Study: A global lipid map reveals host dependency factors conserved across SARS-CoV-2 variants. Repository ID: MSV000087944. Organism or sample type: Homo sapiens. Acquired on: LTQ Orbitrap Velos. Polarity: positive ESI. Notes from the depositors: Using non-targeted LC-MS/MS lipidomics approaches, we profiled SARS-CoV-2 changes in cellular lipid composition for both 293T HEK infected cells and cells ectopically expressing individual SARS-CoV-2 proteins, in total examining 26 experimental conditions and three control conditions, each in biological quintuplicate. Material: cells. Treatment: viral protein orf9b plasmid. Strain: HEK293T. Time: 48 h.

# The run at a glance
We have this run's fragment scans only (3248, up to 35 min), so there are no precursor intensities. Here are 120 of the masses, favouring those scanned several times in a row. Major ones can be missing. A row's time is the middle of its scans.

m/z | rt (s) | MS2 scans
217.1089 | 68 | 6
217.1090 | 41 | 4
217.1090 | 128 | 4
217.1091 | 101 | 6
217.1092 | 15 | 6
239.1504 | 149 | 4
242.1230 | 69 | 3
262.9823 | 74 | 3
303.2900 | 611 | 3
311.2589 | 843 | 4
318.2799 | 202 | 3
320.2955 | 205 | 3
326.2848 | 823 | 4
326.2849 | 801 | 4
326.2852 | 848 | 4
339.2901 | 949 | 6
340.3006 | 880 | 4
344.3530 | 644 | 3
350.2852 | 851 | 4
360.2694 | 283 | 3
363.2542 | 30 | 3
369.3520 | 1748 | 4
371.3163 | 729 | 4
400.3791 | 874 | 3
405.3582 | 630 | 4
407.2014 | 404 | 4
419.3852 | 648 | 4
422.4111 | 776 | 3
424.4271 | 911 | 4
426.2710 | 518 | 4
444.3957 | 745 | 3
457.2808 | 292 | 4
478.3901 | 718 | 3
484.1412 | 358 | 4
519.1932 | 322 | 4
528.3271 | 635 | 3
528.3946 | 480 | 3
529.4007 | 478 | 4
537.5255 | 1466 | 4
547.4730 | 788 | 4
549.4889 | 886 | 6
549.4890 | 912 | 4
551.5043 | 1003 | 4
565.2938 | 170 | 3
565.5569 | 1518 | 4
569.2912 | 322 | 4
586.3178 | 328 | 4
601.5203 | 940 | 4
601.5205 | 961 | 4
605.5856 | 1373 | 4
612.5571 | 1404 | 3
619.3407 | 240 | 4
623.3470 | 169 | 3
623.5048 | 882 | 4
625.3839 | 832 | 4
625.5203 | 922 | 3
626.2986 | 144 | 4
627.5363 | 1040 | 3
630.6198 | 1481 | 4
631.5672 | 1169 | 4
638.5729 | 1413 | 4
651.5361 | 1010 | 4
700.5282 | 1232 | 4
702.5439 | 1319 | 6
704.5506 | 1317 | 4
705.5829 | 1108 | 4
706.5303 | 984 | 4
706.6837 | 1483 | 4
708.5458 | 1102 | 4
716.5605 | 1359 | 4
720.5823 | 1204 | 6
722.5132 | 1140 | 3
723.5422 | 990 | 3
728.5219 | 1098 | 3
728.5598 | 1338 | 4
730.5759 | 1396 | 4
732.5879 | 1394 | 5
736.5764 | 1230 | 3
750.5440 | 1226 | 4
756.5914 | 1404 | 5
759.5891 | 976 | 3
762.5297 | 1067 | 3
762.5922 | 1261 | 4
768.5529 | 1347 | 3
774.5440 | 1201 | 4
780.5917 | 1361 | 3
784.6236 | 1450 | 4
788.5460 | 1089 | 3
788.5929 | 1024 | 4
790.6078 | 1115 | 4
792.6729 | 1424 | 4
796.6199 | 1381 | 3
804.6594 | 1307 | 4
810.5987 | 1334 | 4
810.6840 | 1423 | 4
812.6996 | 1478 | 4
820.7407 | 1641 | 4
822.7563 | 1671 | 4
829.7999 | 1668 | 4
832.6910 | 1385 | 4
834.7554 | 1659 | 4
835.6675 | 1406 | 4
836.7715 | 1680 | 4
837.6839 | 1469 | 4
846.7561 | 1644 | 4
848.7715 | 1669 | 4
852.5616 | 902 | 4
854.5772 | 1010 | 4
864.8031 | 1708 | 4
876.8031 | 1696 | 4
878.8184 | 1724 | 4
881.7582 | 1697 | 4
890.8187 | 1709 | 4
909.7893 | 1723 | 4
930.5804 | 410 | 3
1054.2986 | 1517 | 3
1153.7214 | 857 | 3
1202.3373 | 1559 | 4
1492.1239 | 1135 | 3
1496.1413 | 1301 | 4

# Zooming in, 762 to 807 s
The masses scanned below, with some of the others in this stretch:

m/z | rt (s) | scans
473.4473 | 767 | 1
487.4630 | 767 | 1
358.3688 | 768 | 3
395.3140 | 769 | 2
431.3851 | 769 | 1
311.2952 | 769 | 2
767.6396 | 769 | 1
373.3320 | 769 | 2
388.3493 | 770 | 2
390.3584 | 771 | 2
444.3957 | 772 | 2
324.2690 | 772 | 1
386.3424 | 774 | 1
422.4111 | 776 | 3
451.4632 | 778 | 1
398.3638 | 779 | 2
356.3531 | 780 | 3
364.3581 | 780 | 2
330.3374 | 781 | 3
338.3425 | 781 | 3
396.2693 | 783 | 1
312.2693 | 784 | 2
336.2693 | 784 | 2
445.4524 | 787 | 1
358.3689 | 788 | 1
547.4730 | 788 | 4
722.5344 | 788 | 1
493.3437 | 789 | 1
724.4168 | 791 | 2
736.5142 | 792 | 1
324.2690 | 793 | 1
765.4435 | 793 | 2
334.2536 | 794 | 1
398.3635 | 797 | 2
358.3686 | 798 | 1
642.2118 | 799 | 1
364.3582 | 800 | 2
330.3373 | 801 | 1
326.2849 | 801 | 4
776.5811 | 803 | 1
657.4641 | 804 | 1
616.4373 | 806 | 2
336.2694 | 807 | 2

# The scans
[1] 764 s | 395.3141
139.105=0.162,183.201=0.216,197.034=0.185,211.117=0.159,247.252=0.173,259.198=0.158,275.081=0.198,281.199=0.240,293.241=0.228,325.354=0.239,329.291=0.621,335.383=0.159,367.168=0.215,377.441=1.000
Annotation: Tentative composition C22H44NaO4+. Another ion of the same compound would help confirm this.

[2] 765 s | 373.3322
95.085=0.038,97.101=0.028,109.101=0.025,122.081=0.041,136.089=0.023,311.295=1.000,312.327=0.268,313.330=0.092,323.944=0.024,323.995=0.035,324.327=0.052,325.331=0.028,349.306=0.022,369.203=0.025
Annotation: Ion C22H45O4+, likely [M+H]+ of C22H44O4; structure open. This scan alone may not settle the call. (p = 0.73).
Peak assignments:
311.295 = C20H39O2+ (C2H6O2 lost)
Candidates for C22H44O4 [M+H]+, with the chance of each:
2-(2-hydroxyethoxy)ethyl octadecanoate, CCCCCCCCCCCCCCCCCC(=O)OCCOCCO, p=0.31
2-(2-hydroxyethoxy)ethyl 16-methylheptadecanoate, CC(C)CCCCCCCCCCCCCCC(=O)OCCOCCO, p=0.09
something else, p=0.60

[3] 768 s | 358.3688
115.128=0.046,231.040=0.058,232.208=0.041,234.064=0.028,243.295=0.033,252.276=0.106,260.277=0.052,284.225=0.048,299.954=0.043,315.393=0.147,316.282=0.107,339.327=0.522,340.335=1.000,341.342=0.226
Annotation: Ion formula C22H48NO2+; adduct and structure open. (p = 0.97).
Peak assignments:
341.342 = C22H45O2+ (NH3 lost)
Candidates for C22H44O2 [M+NH4]+, with the chance of each:
behenic-acid, CCCCCCCCCCCCCCCCCCCCCC(=O)O, p=0.19
Butyl stearate, CCCCCCCCCCCCCCCCCC(=O)OCCCC, p=0.10
icosan-2-yl acetate, CCCCCCCCCCCCCCCCCCC(C)OC(C)=O, p=0.05
something else, p=0.66

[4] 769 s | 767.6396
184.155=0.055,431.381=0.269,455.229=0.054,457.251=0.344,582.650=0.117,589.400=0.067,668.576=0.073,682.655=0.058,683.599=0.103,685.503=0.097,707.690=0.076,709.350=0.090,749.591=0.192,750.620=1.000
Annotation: Tentative composition C44H88NaO8+. Another ion of the same compound would help confirm this.

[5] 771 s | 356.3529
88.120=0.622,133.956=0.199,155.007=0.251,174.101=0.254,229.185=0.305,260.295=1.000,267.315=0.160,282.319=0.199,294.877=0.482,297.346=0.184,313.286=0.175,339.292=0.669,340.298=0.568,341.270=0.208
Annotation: Ion formula C22H46NO2+; adduct and structure open.

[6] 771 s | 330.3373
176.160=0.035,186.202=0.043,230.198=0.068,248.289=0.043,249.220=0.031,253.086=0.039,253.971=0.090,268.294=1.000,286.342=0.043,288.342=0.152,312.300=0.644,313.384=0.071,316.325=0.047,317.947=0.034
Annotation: Tentative composition C20H44NO2+. Some main peaks are unassigned, so the spectrum may be mixed.

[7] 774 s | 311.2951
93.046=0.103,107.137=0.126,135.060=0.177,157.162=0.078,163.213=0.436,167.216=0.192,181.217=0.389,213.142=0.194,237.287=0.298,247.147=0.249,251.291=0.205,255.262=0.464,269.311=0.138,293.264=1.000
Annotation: Tentative composition C20H39O2+. Some main peaks are unassigned, so the spectrum may be mixed.

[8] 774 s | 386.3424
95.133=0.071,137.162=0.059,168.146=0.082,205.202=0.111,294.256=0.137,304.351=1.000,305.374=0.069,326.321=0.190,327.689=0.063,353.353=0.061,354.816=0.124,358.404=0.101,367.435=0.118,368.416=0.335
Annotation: Tentative composition C26H44NO+. This scan alone may not settle the call. Some main peaks are unassigned, so the spectrum may be mixed.

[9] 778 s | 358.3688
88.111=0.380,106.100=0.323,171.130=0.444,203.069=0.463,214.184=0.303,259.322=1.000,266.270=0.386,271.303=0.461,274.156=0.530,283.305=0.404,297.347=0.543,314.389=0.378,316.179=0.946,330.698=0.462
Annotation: Tentative composition C22H48NO2+. Some main peaks are unassigned, so the spectrum may be mixed.

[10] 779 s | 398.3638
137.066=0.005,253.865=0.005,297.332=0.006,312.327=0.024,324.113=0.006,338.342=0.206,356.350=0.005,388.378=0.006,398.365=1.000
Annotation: Ion formula C24H48NO3+; adduct and structure open. (p = 1.00). Likely class: Carboxylic acids and derivatives.
Peak assignments:
312.327 = C20H42NO+ (C4H6O2 lost)
338.342 = C22H44NO+ (C2H4O2 lost)
398.365 = C24H48NO3+ (precursor)

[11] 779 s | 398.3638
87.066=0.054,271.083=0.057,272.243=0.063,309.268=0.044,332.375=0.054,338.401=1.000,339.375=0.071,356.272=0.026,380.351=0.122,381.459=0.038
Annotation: Tentative composition C24H48NO3+. Some main peaks are unassigned, so the spectrum may be mixed.

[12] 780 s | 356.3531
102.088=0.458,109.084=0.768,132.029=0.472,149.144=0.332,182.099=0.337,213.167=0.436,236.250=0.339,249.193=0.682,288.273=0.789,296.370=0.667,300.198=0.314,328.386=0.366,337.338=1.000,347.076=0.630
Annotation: Tentative composition C22H46NO2+. Some main peaks are unassigned, so the spectrum may be mixed.

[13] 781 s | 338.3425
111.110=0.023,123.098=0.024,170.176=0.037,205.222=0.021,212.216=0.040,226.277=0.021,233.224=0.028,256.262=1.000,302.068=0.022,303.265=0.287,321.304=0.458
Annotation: Ion formula C22H44NO+; adduct and structure open. This scan alone may not settle the call.

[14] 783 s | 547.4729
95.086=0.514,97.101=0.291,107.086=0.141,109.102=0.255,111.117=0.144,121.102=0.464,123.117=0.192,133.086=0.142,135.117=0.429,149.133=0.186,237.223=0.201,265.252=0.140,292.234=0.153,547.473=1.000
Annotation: Tentative composition C35H63O4+.
Peak assignments:
95.086 = C7H11+
97.101 = C7H13+
107.086 = C8H11+
109.102 = C8H13+
111.117 = C8H15+
121.102 = C9H13+
123.117 = C9H15+
135.117 = C10H15+
149.133 = C11H17+
547.473 = C35H63O4+ (precursor)

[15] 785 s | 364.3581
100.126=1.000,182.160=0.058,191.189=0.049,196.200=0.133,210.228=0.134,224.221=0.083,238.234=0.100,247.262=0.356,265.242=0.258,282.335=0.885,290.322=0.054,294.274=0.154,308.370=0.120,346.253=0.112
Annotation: Tentative composition C24H46NO+. This scan alone may not settle the call. Some main peaks are unassigned, so the spectrum may be mixed.

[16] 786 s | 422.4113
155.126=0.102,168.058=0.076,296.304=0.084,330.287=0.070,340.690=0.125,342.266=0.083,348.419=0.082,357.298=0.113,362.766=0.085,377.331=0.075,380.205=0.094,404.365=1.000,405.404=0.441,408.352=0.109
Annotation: No formula scored well. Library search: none.

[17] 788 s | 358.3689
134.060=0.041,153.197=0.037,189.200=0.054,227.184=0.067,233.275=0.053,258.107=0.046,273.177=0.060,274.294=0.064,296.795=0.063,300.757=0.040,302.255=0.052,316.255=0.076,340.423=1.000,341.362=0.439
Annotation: Ion formula C22H48NO2+; adduct and structure open. This scan alone may not settle the call.

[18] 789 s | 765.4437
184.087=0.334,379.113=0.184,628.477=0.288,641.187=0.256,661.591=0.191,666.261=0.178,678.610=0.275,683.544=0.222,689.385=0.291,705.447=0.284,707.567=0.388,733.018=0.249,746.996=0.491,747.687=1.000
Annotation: Tentative composition C41H65O13+.

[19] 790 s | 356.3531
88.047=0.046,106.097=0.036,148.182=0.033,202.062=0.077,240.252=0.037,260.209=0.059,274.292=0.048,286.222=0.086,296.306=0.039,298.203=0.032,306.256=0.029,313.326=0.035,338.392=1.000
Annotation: Tentative composition C22H46NO2+. Some main peaks are unassigned, so the spectrum may be mixed.

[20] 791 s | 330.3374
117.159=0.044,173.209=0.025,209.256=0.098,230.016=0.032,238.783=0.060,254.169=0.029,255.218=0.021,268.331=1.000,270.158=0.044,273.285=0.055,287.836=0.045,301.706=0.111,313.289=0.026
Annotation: Tentative composition C20H44NO2+. Some main peaks are unassigned, so the spectrum may be mixed.

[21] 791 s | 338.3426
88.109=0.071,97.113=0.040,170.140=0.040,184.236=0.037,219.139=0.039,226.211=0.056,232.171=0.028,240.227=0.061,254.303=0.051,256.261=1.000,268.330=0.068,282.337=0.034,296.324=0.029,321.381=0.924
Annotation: Ion formula C22H44NO+; adduct and structure open. This scan alone may not settle the call.

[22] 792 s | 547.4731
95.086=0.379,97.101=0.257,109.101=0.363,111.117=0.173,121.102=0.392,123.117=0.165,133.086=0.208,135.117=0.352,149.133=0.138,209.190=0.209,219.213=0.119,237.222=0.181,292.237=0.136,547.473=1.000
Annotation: Tentative composition C35H63O4+.
Peak assignments:
95.086 = C7H11+
97.101 = C7H13+
109.101 = C8H13+
111.117 = C8H15+
121.102 = C9H13+
123.117 = C9H15+
135.117 = C10H15+
149.133 = C11H17+
209.190 = C14H25O+
237.222 = C16H29O+
547.473 = C35H63O4+ (precursor)

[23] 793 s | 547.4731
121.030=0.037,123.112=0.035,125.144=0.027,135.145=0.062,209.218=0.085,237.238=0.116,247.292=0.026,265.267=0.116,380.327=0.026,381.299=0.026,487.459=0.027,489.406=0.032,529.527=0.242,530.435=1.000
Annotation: Ion formula C35H63O4+; adduct and structure open. This scan alone may not settle the call.

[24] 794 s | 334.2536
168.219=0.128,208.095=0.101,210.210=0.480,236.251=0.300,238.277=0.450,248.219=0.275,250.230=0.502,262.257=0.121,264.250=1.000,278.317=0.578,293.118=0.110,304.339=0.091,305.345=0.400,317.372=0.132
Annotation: Ion formula C24H32N+; adduct and structure open. This scan alone may not settle the call. Some main peaks are unassigned, so the spectrum may be mixed.

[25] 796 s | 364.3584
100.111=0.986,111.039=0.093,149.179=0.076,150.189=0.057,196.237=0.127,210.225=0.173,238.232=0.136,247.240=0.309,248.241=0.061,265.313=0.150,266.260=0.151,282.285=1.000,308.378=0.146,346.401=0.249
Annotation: Tentative composition C24H46NO+. This scan alone may not settle the call. Some main peaks are unassigned, so the spectrum may be mixed.

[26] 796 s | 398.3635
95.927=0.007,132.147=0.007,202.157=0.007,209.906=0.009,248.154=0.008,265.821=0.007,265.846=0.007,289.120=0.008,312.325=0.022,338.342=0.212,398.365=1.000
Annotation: Tentative composition C24H48NO3+. This scan alone may not settle the call. (p = 0.72).
Peak assignments:
338.342 = C22H44NO+ (C2H4O2 lost)
398.365 = C24H48NO3+ (precursor)

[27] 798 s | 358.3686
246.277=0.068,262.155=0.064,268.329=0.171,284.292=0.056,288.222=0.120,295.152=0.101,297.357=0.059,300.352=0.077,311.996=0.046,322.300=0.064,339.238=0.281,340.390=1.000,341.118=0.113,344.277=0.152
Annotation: Tentative composition C22H48NO2+.

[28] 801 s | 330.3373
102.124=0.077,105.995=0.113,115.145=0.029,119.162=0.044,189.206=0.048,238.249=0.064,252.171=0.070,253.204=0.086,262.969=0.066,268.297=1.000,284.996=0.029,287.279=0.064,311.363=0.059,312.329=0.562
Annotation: Tentative composition C20H44NO2+. Some main peaks are unassigned, so the spectrum may be mixed.

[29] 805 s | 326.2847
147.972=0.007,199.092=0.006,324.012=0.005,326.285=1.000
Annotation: Tentative composition C23H36N+. This scan alone may not settle the call.

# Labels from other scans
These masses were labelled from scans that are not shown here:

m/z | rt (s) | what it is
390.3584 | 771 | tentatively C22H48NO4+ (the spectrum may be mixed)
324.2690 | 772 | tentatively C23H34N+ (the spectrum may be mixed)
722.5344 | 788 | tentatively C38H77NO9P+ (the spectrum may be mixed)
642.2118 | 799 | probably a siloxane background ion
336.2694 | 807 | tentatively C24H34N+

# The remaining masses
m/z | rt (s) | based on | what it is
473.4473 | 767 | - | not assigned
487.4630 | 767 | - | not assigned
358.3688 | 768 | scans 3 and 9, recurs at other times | C22H48NO2+ (perhaps background, or a peak's tail)
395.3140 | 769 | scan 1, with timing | probably [M+Na]+ of the molecule that gives 373.3320 (C22H44O4)
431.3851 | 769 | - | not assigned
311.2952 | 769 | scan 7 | tentatively C20H39O2+ (the spectrum may be mixed)
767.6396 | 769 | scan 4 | tentatively C44H88NaO8+
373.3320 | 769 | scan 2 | probably C22H44O4 [M+H]+
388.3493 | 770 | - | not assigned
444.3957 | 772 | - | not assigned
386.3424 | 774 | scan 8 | tentatively C26H44NO+ (the spectrum may be mixed)
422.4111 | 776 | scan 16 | not assigned
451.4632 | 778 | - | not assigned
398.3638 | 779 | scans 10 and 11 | C24H48NO3+
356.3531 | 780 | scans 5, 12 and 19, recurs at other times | probably C22H46NO2+ (perhaps background, or a peak's tail)
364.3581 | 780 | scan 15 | tentatively C24H46NO+ (the spectrum may be mixed)
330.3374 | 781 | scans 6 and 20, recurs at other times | tentatively C20H44NO2+ (the spectrum may be mixed) (perhaps background, or a peak's tail)
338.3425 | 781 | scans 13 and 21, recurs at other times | probably C22H44NO+ (perhaps background, or a peak's tail)
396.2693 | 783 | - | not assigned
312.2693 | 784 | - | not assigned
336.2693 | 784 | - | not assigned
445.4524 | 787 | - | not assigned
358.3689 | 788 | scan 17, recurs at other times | probably C22H48NO2+ (perhaps background, or a peak's tail)
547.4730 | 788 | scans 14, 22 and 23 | tentatively C35H63O4+
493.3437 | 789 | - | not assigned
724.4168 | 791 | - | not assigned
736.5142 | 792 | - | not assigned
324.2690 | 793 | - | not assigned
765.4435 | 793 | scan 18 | tentatively C41H65O13+
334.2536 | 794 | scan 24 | probably C24H32N+ (the spectrum may be mixed)
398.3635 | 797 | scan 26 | tentatively C24H48NO3+
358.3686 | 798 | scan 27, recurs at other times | tentatively C22H48NO2+ (perhaps background, or a peak's tail)
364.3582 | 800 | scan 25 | tentatively C24H46NO+ (the spectrum may be mixed)
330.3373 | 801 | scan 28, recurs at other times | tentatively C20H44NO2+ (the spectrum may be mixed) (perhaps background, or a peak's tail)
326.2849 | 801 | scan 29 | tentatively C23H36N+
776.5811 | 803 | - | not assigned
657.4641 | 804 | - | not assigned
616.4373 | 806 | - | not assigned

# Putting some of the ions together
- At 769 s, 2 masses probably come from one molecule, C22H44O4: 373.3320 [M+H]+ and 395.3140 [M+Na]+.